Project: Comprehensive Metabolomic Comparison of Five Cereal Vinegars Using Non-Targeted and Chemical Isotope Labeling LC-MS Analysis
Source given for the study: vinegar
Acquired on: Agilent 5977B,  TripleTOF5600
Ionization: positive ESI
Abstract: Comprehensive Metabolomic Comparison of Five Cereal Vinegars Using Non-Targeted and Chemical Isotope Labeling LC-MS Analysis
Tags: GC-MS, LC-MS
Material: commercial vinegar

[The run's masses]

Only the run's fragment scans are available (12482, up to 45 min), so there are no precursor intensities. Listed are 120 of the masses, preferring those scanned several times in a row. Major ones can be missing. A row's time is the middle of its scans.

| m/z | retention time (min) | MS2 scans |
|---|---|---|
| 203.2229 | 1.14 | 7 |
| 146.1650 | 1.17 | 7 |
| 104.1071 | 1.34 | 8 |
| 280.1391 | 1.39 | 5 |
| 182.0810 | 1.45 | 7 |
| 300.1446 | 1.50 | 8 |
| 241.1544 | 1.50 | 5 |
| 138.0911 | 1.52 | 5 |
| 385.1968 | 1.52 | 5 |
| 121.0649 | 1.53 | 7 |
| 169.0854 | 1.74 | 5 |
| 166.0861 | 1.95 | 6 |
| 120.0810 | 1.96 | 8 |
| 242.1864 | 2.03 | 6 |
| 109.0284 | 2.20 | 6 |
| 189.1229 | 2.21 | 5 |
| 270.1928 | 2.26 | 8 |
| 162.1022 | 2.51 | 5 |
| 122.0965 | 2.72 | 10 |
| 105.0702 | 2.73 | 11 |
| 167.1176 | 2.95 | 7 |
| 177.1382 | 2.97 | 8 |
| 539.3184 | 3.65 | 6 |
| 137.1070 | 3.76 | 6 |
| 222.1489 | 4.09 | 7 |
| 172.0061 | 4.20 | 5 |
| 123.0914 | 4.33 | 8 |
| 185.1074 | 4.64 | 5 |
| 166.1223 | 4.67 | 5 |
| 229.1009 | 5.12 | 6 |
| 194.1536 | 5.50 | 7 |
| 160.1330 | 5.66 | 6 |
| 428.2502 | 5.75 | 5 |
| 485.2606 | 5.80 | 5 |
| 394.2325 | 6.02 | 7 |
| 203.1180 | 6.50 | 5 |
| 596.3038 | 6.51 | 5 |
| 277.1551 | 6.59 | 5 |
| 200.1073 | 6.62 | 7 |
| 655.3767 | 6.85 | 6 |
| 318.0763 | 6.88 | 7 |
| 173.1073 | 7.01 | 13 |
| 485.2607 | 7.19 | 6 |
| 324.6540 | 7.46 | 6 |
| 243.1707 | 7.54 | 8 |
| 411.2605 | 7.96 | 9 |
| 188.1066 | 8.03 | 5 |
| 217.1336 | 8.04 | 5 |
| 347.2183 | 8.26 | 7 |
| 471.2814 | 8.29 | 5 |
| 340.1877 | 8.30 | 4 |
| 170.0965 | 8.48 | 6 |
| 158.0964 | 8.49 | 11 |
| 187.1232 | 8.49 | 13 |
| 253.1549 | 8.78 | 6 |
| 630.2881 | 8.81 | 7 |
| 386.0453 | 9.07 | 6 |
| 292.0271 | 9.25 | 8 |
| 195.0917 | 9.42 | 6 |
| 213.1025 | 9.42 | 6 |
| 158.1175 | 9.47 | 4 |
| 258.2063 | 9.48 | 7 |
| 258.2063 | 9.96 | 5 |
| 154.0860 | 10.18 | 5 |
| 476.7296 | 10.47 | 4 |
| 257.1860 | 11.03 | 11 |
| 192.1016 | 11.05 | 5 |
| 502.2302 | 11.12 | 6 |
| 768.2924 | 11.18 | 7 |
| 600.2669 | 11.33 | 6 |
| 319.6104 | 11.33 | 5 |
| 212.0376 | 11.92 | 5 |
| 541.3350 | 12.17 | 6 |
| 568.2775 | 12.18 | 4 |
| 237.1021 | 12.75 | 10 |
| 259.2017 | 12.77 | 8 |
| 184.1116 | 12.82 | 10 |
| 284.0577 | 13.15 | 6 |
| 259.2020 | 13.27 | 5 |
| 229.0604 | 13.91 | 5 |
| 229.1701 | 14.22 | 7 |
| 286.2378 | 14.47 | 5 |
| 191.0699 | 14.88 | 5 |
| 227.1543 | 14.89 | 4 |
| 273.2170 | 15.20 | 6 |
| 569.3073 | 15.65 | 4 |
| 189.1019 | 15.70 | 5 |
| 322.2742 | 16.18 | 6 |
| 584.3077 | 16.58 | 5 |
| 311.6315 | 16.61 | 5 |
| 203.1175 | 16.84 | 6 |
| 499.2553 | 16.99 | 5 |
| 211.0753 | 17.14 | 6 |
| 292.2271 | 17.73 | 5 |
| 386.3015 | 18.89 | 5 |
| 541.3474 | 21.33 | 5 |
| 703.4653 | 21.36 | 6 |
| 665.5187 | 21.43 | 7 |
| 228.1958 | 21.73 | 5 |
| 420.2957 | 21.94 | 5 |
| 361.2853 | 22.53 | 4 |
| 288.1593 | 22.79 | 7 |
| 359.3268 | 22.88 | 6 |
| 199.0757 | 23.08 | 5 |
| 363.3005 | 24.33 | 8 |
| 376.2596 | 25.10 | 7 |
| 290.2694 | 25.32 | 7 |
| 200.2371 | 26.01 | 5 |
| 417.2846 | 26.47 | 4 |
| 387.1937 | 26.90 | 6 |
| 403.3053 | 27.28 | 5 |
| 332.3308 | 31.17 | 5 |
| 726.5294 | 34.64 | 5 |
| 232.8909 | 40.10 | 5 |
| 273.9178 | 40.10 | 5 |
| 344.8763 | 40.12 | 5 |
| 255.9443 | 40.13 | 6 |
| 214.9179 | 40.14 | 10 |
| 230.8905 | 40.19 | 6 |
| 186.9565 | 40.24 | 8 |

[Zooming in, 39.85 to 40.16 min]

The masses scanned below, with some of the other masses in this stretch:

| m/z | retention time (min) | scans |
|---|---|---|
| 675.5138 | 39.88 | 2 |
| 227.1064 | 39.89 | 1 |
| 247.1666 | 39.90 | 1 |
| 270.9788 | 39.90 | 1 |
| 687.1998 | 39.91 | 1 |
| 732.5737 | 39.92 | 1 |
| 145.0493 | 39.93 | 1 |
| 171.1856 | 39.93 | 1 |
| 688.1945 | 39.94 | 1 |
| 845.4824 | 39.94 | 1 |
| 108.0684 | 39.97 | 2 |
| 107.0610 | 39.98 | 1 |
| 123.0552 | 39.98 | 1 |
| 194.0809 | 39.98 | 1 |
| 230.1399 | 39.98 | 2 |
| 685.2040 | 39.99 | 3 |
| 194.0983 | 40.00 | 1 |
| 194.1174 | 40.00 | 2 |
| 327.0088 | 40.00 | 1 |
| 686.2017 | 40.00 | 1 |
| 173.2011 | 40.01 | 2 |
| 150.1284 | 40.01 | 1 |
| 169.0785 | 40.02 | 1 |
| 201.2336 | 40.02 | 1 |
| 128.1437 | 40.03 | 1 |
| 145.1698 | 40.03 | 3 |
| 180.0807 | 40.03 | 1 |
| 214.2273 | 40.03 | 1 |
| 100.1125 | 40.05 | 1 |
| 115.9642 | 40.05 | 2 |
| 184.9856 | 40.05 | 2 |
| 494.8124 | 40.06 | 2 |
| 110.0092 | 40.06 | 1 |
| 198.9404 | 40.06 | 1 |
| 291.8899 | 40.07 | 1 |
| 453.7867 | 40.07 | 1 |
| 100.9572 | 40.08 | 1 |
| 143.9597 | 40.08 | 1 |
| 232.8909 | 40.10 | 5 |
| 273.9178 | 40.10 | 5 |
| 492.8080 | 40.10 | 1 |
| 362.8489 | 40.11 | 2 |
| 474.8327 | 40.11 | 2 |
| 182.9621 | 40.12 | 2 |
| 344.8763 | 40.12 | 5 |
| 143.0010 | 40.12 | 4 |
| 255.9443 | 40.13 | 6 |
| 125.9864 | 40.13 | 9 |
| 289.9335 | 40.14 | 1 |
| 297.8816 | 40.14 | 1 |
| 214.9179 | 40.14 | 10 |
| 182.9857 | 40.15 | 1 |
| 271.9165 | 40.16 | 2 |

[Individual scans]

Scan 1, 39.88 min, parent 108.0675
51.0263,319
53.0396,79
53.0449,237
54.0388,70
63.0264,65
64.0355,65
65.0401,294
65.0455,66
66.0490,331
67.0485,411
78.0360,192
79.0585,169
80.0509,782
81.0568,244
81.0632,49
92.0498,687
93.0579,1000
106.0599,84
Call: By mass alone: 92.0498 C6H6N+, 53.0396 C4H5+.

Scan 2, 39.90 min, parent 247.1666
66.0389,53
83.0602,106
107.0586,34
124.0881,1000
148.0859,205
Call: Ion formula probably C12H19N6+.
Peak assignments: 124.0881 = C6H10N3+ | 83.0602 = C4H7N2+

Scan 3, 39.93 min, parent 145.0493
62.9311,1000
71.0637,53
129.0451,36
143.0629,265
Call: Ion formula probably C6H9O4+. Much of the strong signal is not assigned to this ion.

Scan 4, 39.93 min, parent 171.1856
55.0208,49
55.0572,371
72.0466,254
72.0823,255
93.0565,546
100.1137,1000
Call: Ion formula probably C10H23N2+. The call may need more than this one scan. Much of the strong signal is not assigned to this ion.

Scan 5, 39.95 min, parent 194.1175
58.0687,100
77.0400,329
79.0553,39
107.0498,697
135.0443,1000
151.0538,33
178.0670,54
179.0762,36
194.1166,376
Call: The ion is C11H16NO2+.
Peak assignments: 194.1166 = C11H16NO2+ precursor | 135.0443 = C8H7O2+ | 107.0498 = C7H7O+

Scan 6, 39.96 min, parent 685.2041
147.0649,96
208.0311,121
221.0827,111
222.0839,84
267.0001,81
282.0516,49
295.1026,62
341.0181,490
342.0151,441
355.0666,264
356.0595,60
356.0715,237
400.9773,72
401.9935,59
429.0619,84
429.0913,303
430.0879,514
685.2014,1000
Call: Likely siloxane background ion. This scan alone may not settle the call.

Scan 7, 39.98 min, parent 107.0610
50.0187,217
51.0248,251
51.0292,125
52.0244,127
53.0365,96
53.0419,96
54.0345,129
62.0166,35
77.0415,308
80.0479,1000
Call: Ion formula probably C6H7N2+. Possibly formed in the source. Much of the strong signal is not assigned to this ion.

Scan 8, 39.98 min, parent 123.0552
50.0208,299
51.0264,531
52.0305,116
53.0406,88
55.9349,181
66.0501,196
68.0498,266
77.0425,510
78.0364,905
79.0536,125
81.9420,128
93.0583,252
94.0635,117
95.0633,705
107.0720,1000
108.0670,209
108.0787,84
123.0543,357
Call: Likely formula C6H6N2O ([M+H]+, ion C6H7N2O+). Much of the strong signal is not assigned to this ion.

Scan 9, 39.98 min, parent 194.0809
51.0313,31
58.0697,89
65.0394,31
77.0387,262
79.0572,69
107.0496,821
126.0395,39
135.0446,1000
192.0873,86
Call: The ion is C10H12NO3+.
Peak assignments: 135.0446 = C8H7O2+ | 107.0496 = C7H7O+ | 77.0387 = C6H5+

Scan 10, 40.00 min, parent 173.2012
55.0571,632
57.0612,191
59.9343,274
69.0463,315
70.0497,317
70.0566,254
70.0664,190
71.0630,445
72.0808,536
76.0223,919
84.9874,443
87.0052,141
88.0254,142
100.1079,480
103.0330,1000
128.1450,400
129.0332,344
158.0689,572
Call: Ion formula probably C10H25N2+. The call may need more than this one scan. Much of the strong signal is not assigned to this ion.

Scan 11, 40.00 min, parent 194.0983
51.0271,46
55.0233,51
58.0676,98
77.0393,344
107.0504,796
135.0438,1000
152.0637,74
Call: No confident match or formula.

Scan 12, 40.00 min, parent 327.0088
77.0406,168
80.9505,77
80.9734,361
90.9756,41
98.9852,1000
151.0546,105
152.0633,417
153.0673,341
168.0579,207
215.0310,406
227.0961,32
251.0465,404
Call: Formula candidates: C14H12ClO5S+ 0.12.

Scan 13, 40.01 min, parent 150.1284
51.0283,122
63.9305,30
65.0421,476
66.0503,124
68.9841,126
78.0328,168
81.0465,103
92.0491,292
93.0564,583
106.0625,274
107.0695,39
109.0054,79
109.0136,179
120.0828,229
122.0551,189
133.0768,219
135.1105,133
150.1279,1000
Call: Ion formula probably C10H16N+.

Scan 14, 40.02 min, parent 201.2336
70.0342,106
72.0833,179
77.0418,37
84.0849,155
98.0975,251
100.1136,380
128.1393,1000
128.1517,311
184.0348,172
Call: The ion is C12H29N2+. This scan alone may not settle the call. Much of the strong signal is not assigned to this ion.

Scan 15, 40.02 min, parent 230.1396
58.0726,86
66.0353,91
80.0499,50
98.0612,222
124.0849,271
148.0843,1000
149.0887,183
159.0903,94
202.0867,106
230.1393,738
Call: The ion is C12H16N5+. This scan alone may not settle the call. Much of the strong signal is not assigned to this ion.

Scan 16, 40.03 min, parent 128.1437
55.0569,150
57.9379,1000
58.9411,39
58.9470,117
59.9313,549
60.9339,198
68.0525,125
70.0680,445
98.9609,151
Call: The ion is C8H18N+. Much of the strong signal is not assigned to this ion.

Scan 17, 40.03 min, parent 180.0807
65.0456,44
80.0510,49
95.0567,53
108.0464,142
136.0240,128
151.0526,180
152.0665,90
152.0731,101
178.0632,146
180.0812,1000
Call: The ion is C13H10N+.

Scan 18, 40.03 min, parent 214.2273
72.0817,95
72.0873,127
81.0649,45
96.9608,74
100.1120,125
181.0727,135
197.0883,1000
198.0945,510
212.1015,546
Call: The ion is C12H28N3+. This ion alone may not settle the call. Much of the strong signal is not assigned to this ion.

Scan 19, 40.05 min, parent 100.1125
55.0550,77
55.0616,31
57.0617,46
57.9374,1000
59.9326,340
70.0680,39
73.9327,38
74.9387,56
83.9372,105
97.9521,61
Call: The ion is C6H14N+. Possibly formed in the source. Much of the strong signal is not assigned to this ion.

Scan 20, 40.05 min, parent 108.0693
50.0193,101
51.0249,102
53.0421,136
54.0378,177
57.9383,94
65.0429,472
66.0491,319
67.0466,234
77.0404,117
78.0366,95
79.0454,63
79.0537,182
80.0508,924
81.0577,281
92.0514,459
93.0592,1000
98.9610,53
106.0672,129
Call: Precursor loses HCN to 81.0577, 3 H2O to 54.0378. By mass alone: 80.0508 C5H6N+.

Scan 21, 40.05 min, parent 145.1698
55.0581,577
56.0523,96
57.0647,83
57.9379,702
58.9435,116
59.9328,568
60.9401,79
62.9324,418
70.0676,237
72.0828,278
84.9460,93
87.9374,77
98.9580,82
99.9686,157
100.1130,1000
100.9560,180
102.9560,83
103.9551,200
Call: Likely formula C8H20N2 ([M+H]+, ion C8H21N2+). Much of the strong signal is not assigned to this ion.

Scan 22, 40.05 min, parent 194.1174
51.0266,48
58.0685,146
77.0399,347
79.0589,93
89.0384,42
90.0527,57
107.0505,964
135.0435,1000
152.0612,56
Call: The ion is C11H16NO2+.
Peak assignments: 135.0435 = C8H7O2+ | 107.0505 = C7H7O+ | 89.0384 = C7H5+ | 77.0399 = C6H5+

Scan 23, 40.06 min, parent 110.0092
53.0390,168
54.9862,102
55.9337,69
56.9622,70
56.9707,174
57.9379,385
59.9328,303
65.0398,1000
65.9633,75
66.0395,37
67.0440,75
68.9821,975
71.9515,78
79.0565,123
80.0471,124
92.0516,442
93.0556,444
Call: No annotation.

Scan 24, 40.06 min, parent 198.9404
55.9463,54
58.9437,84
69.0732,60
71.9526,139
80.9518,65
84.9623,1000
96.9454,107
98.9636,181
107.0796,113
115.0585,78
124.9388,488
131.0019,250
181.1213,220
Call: Likely inorganic or metal-containing ion.

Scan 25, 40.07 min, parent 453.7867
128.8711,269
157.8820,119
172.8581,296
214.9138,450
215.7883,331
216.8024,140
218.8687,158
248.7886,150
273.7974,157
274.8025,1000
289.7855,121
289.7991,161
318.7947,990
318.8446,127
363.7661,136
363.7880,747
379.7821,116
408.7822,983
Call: Likely inorganic or metal-containing ion.

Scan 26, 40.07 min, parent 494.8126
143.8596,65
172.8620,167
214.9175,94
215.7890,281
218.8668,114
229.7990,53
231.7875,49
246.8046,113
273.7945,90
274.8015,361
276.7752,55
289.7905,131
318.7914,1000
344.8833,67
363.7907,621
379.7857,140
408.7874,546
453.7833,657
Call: Likely inorganic or metal-containing ion.

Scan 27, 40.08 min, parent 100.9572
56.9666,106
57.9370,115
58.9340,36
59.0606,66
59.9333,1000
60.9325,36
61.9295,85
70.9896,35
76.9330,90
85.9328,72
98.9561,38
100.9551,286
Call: Likely inorganic or metal-containing ion.

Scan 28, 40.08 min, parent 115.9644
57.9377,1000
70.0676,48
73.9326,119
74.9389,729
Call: Likely inorganic or metal-containing ion.

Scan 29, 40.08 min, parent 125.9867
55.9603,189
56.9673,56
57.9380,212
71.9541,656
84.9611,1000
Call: Likely inorganic or metal-containing ion.

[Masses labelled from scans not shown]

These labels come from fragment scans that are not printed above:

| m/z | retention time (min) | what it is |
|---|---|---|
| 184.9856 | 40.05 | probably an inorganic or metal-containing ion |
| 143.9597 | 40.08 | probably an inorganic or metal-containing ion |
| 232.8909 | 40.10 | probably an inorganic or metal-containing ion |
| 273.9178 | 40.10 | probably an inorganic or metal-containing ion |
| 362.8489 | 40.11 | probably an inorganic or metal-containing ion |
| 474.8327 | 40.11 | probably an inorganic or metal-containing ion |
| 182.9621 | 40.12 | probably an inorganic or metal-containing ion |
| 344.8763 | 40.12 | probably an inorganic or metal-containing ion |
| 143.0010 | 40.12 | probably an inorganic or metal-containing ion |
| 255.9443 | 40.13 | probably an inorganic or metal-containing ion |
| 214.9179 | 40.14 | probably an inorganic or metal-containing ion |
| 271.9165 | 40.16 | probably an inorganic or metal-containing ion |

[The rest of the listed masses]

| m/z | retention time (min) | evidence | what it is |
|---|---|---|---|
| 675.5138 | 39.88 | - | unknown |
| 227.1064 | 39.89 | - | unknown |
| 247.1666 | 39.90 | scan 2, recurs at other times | tentatively C12H19N6+ (perhaps background, or a peak's tail) |
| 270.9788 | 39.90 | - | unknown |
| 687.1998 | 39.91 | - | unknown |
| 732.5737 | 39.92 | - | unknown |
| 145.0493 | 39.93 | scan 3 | tentatively C6H9O4+ (the spectrum may be mixed) |
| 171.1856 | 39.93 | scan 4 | tentatively C10H23N2+ (the spectrum may be mixed) |
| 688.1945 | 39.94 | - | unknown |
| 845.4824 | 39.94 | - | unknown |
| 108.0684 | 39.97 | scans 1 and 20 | unknown |
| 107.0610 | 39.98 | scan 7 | tentatively C6H7N2+ (the spectrum may be mixed) |
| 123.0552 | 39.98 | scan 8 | probably C6H6N2O [M+H]+ (the spectrum may be mixed) |
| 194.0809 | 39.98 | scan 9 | C10H12NO3+ |
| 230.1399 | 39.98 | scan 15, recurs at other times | probably C12H16N5+ (the spectrum may be mixed) (perhaps background, or a peak's tail) |
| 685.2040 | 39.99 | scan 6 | probably a siloxane background ion |
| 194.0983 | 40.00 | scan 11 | unknown |
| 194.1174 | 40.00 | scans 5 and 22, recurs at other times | C11H16NO2+ (perhaps background, or a peak's tail) |
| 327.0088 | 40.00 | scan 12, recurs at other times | unknown (perhaps background, or a peak's tail) |
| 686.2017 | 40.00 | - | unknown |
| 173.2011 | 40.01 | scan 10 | tentatively C10H25N2+ (the spectrum may be mixed) |
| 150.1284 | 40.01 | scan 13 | tentatively C10H16N+ |
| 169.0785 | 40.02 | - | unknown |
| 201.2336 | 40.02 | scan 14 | probably C12H29N2+ (the spectrum may be mixed) |
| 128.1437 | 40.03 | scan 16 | probably C8H18N+ (the spectrum may be mixed) |
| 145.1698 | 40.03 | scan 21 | probably C8H20N2 [M+H]+ (the spectrum may be mixed) |
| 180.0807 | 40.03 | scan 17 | probably C13H10N+ |
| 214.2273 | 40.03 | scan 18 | probably C12H28N3+ (the spectrum may be mixed) |
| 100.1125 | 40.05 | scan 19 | probably C6H14N+ (the spectrum may be mixed) |
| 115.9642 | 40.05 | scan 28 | probably an inorganic or metal-containing ion |
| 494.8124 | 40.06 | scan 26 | probably an inorganic or metal-containing ion |
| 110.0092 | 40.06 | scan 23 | unknown |
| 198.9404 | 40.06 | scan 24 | probably an inorganic or metal-containing ion |
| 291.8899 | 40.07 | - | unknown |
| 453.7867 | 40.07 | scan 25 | probably an inorganic or metal-containing ion |
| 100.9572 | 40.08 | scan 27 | probably an inorganic or metal-containing ion |
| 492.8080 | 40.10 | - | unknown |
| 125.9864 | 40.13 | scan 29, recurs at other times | probably an inorganic or metal-containing ion (perhaps background, or a peak's tail) |
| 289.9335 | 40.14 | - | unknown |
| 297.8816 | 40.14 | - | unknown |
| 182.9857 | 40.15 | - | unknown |